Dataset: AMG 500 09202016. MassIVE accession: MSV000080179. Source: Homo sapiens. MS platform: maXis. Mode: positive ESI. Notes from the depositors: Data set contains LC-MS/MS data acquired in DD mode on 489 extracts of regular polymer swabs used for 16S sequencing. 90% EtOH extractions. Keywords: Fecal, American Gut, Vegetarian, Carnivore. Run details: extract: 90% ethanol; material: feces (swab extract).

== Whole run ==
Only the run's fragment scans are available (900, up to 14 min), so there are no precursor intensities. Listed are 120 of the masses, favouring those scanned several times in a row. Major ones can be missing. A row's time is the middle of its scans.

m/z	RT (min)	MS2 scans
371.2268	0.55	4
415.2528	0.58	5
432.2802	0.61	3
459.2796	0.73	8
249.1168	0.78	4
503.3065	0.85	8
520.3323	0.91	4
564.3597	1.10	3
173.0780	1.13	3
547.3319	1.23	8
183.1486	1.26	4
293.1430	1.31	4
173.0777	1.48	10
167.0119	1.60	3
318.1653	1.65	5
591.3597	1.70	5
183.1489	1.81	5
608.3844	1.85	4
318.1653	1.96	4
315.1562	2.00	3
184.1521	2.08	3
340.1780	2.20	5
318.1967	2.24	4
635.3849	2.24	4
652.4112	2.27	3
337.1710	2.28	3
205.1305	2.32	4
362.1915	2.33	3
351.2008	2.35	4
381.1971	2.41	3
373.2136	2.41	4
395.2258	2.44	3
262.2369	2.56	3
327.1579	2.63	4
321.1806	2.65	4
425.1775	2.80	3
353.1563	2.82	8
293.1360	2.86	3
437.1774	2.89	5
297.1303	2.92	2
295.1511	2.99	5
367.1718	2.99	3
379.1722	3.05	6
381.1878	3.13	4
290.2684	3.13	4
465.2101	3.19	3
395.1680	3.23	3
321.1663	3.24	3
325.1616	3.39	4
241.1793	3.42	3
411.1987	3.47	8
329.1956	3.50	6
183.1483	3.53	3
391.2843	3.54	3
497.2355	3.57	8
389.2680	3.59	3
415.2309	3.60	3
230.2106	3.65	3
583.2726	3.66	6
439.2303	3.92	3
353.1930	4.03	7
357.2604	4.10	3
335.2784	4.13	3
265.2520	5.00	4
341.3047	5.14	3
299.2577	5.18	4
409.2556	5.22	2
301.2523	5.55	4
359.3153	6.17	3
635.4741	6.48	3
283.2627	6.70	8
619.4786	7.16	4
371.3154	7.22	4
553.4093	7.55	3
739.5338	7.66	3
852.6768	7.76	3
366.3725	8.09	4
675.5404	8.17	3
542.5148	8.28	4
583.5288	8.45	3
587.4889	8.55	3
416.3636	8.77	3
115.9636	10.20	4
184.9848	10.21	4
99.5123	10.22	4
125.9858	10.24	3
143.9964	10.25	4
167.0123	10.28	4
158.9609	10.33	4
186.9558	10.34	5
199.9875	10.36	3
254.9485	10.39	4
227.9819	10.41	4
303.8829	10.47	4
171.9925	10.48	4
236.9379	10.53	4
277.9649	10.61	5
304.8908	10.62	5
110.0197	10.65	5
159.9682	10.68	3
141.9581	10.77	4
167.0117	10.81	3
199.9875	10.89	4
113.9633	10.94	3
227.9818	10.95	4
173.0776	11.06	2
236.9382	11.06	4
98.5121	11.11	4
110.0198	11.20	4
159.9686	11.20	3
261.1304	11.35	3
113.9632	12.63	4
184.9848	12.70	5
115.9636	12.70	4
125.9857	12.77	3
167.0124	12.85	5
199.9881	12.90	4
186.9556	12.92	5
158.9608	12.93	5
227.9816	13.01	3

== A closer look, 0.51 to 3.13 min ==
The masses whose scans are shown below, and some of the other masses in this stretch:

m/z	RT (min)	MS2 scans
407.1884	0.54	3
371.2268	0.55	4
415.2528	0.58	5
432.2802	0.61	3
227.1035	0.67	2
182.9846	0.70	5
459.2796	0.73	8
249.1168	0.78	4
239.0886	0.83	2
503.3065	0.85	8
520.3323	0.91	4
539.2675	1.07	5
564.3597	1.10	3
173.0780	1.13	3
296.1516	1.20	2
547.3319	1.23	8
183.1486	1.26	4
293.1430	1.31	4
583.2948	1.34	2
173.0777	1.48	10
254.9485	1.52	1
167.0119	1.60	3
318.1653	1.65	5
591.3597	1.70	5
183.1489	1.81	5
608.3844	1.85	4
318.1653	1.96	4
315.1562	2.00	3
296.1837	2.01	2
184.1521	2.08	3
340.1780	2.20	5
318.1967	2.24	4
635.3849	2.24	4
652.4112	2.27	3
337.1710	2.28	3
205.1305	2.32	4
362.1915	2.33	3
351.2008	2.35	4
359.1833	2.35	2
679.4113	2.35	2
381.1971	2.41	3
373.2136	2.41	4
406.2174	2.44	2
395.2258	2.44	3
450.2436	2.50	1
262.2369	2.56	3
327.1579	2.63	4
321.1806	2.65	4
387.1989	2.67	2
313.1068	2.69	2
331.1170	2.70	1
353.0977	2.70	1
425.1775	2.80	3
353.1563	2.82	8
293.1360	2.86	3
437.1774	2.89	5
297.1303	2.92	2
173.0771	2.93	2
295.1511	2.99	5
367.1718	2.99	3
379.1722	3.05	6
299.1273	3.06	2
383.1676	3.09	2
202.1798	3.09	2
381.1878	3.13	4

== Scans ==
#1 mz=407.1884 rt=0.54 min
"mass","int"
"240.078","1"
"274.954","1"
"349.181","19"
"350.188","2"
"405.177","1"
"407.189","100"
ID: Ion formula probably C16H32NaO10+.
Annotated peaks:
  349.181 C14H30NaO8+ (C2H2O2 lost)
  407.189 C16H32NaO10+ precursor

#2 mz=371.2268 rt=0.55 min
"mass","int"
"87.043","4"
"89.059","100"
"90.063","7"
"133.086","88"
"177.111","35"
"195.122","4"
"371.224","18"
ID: [M+H]+ of C16H34O9, probably Octaethylene glycol, OCCOCCOCCOCCOCCOCCOCCOCCO. Likely class: Organooxygen compounds.
Possible structures for C16H34O9 [M+H]+ (probability):
  Octaethylene glycol, OCCOCCOCCOCCOCCOCCOCCOCCO: 0.90
  none of these: 0.10
Annotated peaks:
  89.059 C4H9O2+
  133.086 C6H13O3+
  177.111 C8H17O4+
  195.122 C8H19O5+
  371.224 C16H35O9+ precursor

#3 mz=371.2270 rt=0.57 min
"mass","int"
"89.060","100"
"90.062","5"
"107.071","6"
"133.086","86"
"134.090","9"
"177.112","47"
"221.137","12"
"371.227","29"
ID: [M+H]+ of C16H34O9, probably Octaethylene glycol, OCCOCCOCCOCCOCCOCCOCCOCCO. Likely class: Organooxygen compounds.
Possible structures for C16H34O9 [M+H]+ (probability):
  Octaethylene glycol, OCCOCCOCCOCCOCCOCCOCCOCCO: 0.88
  none of these: 0.12
Annotated peaks:
  89.060 C4H9O2+
  107.071 C4H11O3+
  133.086 C6H13O3+
  177.112 C8H17O4+
  221.137 C10H21O5+
  371.227 C16H35O9+ precursor

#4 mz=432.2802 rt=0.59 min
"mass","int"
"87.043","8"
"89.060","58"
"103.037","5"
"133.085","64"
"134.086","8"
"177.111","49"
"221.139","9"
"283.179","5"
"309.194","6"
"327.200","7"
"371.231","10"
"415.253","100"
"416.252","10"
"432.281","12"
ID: [M+NH4]+ of C18H38O10, probably Nonaethylene glycol, OCCOCCOCCOCCOCCOCCOCCOCCOCCO. Likely class: Organooxygen compounds.
Possible structures for C18H38O10 [M+NH4]+ (probability):
  Nonaethylene glycol, OCCOCCOCCOCCOCCOCCOCCOCCOCCO: 0.84
  none of these: 0.16
Annotated peaks:
  87.043 C4H7O2+
  89.060 C4H9O2+
  133.085 C6H13O3+
  177.111 C8H17O4+
  221.139 C10H21O5+
  327.200 C14H31O8+
  415.253 C18H39O10+ (NH3 lost)
  432.281 C18H42NO10+ precursor

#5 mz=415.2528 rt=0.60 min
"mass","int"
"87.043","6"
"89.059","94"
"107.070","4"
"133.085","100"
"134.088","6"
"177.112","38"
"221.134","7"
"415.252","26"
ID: Appears at about the same time as scan 4, and together they fit one molecule, C18H38O10, as [M+NH4]+ there and [M+H]+ here. [M+H]+ of Nonaethylene glycol (C18H38O10); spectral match. OCCOCCOCCOCCOCCOCCOCCOCCOCCO. Compound class: Organic oxygen compounds > Organooxygen compounds.
Annotated peaks:
  87.043 C4H7O2+
  89.059 C4H9O2+
  107.070 C4H11O3+
  133.085 C6H13O3+
  177.112 C8H17O4+
  415.252 C18H39O10+ precursor

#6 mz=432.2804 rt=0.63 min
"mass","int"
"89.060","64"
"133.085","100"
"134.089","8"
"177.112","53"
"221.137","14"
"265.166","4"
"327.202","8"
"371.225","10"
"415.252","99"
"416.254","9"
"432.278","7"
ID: [M+NH4]+ of C18H38O10, probably Nonaethylene glycol, OCCOCCOCCOCCOCCOCCOCCOCCOCCO. Likely class: Organooxygen compounds.
Possible structures for C18H38O10 [M+NH4]+ (probability):
  Nonaethylene glycol, OCCOCCOCCOCCOCCOCCOCCOCCOCCO: 0.86
  none of these: 0.14
Annotated peaks:
  89.060 C4H9O2+
  133.085 C6H13O3+
  177.112 C8H17O4+
  221.137 C10H21O5+
  327.202 C14H31O8+
  371.225 C16H35O9+ (C2H7NO lost)
  415.252 C18H39O10+ (NH3 lost)
  432.278 C18H42NO10+ precursor

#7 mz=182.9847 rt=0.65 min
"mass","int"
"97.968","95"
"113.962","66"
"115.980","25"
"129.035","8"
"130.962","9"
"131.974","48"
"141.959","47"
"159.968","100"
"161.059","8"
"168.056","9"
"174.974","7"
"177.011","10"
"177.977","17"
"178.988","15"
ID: Reads as inorganic or metal-containing ion.

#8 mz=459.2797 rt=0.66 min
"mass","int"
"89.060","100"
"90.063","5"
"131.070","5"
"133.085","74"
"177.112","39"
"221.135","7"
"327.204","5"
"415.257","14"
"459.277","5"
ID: [M+H]+ of C20H42O11, probably decaethylene glycol, OCCOCCOCCOCCOCCOCCOCCOCCOCCOCCO. Likely class: Organooxygen compounds.
Possible structures for C20H42O11 [M+H]+ (probability):
  decaethylene glycol, OCCOCCOCCOCCOCCOCCOCCOCCOCCOCCO: 0.86
  none of these: 0.14
Annotated peaks:
  89.060 C4H9O2+
  131.070 C6H11O3+
  133.085 C6H13O3+
  177.112 C8H17O4+
  459.277 C20H43O11+ precursor

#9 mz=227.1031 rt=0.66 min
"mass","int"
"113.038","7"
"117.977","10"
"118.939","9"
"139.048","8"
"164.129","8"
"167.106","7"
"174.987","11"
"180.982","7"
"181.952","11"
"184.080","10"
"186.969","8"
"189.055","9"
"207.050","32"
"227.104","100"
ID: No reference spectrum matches. No confident formula. Small ions: 164.129 C7H18NO3+.

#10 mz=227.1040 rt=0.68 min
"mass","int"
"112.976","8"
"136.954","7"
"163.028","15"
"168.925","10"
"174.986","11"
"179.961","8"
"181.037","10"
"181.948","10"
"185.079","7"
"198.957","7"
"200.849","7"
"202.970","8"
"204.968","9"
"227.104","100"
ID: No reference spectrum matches. No confident formula.

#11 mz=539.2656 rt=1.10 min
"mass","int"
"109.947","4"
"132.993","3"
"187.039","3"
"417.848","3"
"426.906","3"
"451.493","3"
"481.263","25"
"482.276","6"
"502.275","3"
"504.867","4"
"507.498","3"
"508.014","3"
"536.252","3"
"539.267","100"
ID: Ion formula probably C26H44NaO8S+.

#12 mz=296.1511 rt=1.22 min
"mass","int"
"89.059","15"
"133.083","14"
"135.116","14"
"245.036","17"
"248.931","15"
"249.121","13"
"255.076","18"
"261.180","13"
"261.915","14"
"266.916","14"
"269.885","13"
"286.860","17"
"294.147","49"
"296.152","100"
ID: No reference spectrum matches. No confident formula. Small ions: 135.116 C10H15+, 89.059 C4H9O2+.

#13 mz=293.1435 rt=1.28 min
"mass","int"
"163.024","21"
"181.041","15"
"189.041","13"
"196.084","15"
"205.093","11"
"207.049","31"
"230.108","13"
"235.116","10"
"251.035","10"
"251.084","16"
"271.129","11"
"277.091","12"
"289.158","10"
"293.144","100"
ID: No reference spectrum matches. No confident formula.

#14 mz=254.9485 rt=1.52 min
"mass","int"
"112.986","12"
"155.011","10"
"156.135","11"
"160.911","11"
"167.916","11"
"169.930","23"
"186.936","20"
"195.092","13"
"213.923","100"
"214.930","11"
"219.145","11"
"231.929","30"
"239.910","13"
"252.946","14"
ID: Ion formula probably C7H6Cl3N2O2+.

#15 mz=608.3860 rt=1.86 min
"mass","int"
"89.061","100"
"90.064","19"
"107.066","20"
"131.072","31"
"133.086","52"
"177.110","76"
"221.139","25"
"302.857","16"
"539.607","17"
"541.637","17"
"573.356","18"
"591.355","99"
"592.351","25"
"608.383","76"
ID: The ion is C26H58NO14+. Likely class: Organooxygen compounds.
Annotated peaks:
  89.061 C4H9O2+
  133.086 C6H13O3+
  221.139 C10H21O5+
  591.355 C26H55O14+ (NH3 lost)
  592.351 C25H54NO14+ (CH4 lost)
  608.383 C26H58NO14+ precursor

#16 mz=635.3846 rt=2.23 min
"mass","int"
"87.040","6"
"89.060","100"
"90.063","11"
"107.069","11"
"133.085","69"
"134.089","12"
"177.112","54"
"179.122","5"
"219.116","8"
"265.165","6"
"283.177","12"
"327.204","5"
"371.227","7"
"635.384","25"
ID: The ion is C28H59O15+. Likely class: Organooxygen compounds.
Annotated peaks:
  89.060 C4H9O2+
  133.085 C6H13O3+
  177.112 C8H17O4+
  219.116 C17H15+
  265.165 C12H25O6+
  283.177 C12H27O7+
  371.227 C16H35O9+
  635.384 C28H59O15+ precursor

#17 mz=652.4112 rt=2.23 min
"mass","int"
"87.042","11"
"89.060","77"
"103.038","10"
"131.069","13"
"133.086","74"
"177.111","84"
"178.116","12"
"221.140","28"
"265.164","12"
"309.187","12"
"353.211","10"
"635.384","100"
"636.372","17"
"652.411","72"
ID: The ion is C28H62NO15+. Likely class: Organooxygen compounds.
Annotated peaks:
  89.060 C4H9O2+
  103.038 C4H7O3+
  131.069 C6H11O3+
  133.086 C6H13O3+
  221.140 C13H19NO2+•
  265.164 C12H25O6+
  353.211 C23H29O3+
  635.384 C28H59O15+ (NH3 lost)
  652.411 C28H62NO15+ precursor

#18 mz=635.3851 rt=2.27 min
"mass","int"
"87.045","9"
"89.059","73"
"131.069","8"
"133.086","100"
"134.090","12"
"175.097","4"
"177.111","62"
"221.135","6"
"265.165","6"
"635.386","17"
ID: The ion is C28H59O15+. Likely class: Organooxygen compounds.
Annotated peaks:
  87.045 C4H7O2+
  89.059 C4H9O2+
  133.086 C6H13O3+
  175.097 C8H15O4+
  177.111 C8H17O4+
  265.165 C12H25O6+
  635.386 C28H59O15+ precursor

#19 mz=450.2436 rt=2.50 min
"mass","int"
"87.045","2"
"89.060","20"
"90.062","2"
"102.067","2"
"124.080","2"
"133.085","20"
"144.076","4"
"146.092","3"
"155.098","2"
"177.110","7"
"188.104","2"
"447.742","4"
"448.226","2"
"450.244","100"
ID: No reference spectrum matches. No confident formula. Small ions: 146.092 C5H12N3O2+, 89.060 C4H9O2+, 87.045 C4H7O2+.

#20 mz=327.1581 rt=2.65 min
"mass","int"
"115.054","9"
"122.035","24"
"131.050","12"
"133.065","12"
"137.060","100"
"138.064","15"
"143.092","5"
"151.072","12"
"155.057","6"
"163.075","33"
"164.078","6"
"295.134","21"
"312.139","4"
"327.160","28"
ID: The ion is C20H23O4+.
Annotated peaks:
  115.054 C9H7+
  122.035 C7H6O2+•
  133.065 C9H9O+
  137.060 C8H9O2+
  163.075 C10H11O2+
  295.134 C19H19O3+ (CH4O lost)
  327.160 C20H23O4+ precursor

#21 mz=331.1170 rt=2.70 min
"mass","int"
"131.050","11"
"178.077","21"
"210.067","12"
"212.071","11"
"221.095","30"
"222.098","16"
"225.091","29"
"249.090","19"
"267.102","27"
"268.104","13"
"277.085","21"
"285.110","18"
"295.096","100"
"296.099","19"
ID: Ion C18H19O6+, likely [M+H]+ of C18H18O6; structure open.
Annotated peaks:
  178.077 C14H10+•
  210.067 C14H10O2+•
  221.095 C16H13O+
  225.091 C15H13O2+
  249.090 C17H13O2+
  267.102 C17H15O3+ (CH2O2 + H2O lost)
  277.085 C18H13O3+ (3 H2O lost)
  295.096 C18H15O4+ (2 H2O lost)

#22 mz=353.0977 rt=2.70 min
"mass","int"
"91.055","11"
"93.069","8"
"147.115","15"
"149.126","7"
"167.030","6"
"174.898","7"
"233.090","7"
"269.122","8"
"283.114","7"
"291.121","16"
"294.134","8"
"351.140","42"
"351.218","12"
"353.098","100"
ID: Comes out with scan 21, and the two masses fit one molecule, C18H18O6, as [M+H]+ there and [M+Na]+ here. That would make the ion C18H18NaO6+.

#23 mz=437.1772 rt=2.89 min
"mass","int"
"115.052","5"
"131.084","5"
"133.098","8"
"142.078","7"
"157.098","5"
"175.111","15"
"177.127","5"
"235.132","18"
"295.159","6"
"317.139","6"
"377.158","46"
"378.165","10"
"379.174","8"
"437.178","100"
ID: Ion C20H30NaO9+, likely [M+Na]+ of C20H30O9; structure open. Likely class: Carboxylic acids and derivatives.
Possible structures for C20H30O9 [M+Na]+ (probability):
  C=C(CCOC(C)=O)CC1CC(OC(C)=O)C(OC(C)=O)C(CCOC(C)=O)O1: 0.11
  CC(=O)OC(C)CC(CC(CC1CC2CC(CC(=O)O2)O1)OC(C)=O)OC(C)=O (in silico): 0.09
  CC(=O)OC(C)CC(CC(CC1CC(OC(C)=O)C=CO1)OC(C)=O)OC(C)=O (in silico): 0.05
  C=CC(CC(COC(C)=O)OC(C)=O)OC(C=C)CC(COC(C)=O)OC(C)=O: 0.04
  none of these: 0.71
Annotated peaks:
  131.084 C10H11+
  142.078 C11H10+•
  175.111 C12H15O+
  177.127 C12H17O+
  235.132 C14H19O3+
  317.139 C18H21O5+
  377.158 C18H26NaO7+ (C2H4O2 lost)
  437.178 C20H30NaO9+ precursor

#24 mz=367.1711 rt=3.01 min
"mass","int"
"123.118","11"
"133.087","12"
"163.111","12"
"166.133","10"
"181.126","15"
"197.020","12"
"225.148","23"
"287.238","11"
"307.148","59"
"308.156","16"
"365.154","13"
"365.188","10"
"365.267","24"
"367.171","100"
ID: Ion formula probably C17H28NaO7+. This scan alone may not settle the call.

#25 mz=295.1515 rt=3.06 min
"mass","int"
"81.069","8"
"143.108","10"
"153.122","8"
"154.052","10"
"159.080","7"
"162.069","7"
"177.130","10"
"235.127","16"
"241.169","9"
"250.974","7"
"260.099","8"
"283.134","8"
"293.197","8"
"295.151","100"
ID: Ion formula probably C14H24NaO5+. This scan alone may not settle the call.

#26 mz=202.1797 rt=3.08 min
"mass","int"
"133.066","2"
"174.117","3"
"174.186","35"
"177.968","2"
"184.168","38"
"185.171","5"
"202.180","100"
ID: Ion C11H24NO2+, likely [M+H]+ of C11H23NO2; structure open.
Annotated peaks:
  174.186 C10H24NO+ (CO lost)
  184.168 C11H22NO+ (H2O lost)
  202.180 C11H24NO2+ precursor

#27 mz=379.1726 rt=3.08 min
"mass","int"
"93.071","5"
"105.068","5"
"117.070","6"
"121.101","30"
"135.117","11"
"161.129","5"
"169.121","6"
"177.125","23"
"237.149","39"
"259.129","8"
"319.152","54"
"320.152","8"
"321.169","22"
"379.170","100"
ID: Ion C18H28NaO7+, likely [M+Na]+ of C18H28O7; structure open. Likely class: Carboxylic acids and derivatives.
Annotated peaks:
  117.070 C9H9+
  121.101 C9H13+
  135.117 C10H15+
  169.121 C8H18NaO2+
  177.125 C10H18NaO+
  237.149 C14H21O3+
  259.129 C14H20NaO3+
  319.152 C16H24NaO5+ (C2H4O2 lost)
  321.169 C18H25O5+
  379.170 C18H28NaO7+ precursor

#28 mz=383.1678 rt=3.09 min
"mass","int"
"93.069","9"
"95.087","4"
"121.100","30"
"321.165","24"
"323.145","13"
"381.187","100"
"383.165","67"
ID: Ion C17H28NaO8+, likely [M+Na]+ of C17H28O8; structure open.

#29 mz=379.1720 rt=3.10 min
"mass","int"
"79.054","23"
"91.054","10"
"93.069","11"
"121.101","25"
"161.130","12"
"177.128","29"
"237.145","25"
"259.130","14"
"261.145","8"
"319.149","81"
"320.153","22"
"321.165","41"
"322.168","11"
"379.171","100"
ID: Ion C18H28NaO7+, likely [M+Na]+ of C18H28O7; structure open. Likely class: Carboxylic acids and derivatives. This scan alone may not settle the call.
Annotated peaks:
  79.054 C6H7+
  91.054 C7H7+
  93.069 C7H9+
  121.101 C9H13+
  177.128 C12H17O+
  237.145 C12H22NaO3+
  259.130 C14H20NaO3+
  261.145 C14H22NaO3+
  319.149 C16H24NaO5+ (C2H4O2 lost)
  321.165 C16H26NaO5+ (C2H2O2 lost)
  379.171 C18H28NaO7+ precursor

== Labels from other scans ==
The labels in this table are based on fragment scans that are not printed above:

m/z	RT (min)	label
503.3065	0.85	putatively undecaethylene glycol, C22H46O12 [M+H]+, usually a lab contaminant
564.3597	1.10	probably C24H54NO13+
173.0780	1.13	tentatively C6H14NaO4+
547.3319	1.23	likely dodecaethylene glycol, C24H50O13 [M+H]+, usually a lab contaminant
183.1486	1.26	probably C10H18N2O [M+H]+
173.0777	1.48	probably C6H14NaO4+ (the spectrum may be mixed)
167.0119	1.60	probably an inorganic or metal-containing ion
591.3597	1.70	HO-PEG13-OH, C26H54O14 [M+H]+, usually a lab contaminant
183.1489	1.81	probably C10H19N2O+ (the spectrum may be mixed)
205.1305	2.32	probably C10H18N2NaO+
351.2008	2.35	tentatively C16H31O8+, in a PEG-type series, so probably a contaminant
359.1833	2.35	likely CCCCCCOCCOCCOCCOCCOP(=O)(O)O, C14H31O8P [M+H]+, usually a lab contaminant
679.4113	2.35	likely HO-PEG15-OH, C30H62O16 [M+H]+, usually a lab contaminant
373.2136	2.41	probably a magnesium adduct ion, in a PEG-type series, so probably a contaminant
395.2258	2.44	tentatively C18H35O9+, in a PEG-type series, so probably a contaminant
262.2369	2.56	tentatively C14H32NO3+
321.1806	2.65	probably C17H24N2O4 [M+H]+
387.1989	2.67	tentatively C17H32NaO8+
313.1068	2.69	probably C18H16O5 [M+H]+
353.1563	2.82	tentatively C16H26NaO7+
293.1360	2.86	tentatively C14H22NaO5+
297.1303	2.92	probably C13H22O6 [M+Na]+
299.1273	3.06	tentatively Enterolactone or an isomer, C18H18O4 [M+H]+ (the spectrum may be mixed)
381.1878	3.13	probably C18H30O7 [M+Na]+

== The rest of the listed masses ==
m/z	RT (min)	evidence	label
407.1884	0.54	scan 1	tentatively C16H32NaO10+
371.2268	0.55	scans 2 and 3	likely Octaethylene glycol, C16H34O9 [M+H]+, usually a lab contaminant
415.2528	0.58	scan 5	putatively Nonaethylene glycol, C18H38O10 [M+H]+, usually a lab contaminant
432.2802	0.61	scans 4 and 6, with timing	probably [M+NH4]+ of the molecule that gives 415.2528 (putatively Nonaethylene glycol), usually a lab contaminant
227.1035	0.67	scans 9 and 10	unknown
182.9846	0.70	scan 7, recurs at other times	probably an inorganic or metal-containing ion (perhaps background, or a peak's tail)
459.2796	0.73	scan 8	likely decaethylene glycol, C20H42O11 [M+H]+, usually a lab contaminant
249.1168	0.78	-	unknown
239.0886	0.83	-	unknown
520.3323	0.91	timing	probably [M+NH4]+ of the molecule that gives 503.3065 (putatively undecaethylene glycol), usually a lab contaminant
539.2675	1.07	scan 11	tentatively C26H44NaO8S+
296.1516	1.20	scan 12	unknown
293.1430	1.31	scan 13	unknown
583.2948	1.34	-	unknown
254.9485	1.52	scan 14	tentatively C7H6Cl3N2O2+
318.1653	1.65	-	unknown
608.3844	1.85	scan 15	C26H58NO14+
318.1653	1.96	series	probably a PEG-type polymer or detergent, one of a series 44.026 Da apart in neutral mass
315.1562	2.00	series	probably a PEG-type polymer or detergent, one of a series 44.026 Da apart in neutral mass
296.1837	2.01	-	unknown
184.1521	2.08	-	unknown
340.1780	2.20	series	probably a PEG-type polymer or detergent, one of a series 44.026 Da apart in neutral mass
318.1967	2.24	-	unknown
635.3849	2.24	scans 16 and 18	C28H59O15+
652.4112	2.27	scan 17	C28H62NO15+
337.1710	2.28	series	probably a PEG-type polymer or detergent, one of a series 44.026 Da apart in neutral mass
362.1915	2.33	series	probably a PEG-type polymer or detergent, one of a series 44.026 Da apart in neutral mass
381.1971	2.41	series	probably a PEG-type polymer or detergent, one of a series 44.026 Da apart in neutral mass
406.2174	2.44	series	probably a PEG-type polymer or detergent, one of a series 44.026 Da apart in neutral mass
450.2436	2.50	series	probably a PEG-type polymer or detergent, one of a series 44.026 Da apart in neutral mass
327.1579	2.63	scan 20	C20H23O4+
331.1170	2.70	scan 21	probably C18H18O6 [M+H]+
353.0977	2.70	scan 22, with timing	probably [M+Na]+ of the molecule that gives 331.1170 (C18H18O6)
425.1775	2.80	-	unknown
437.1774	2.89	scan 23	probably C20H30O9 [M+Na]+
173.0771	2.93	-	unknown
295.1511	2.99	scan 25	tentatively C14H24NaO5+
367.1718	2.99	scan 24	tentatively C17H28NaO7+
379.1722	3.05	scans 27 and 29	probably C18H28O7 [M+Na]+
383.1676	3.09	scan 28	probably C17H28O8 [M+Na]+
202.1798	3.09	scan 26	probably C11H23NO2 [M+H]+

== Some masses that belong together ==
- At 0.58 min, 2 masses probably come from one molecule, putatively Nonaethylene glycol (C18H38O10), usually a lab contaminant: 415.2528 [M+H]+ and 432.2802 [M+NH4]+.
- At 0.85 min, 2 masses probably come from one molecule, putatively undecaethylene glycol (C22H46O12), usually a lab contaminant: 503.3065 [M+H]+ and 520.3323 [M+NH4]+.
- At 2.70 min, 2 masses probably come from one molecule, C18H18O6: 331.1170 [M+H]+ and 353.0977 [M+Na]+.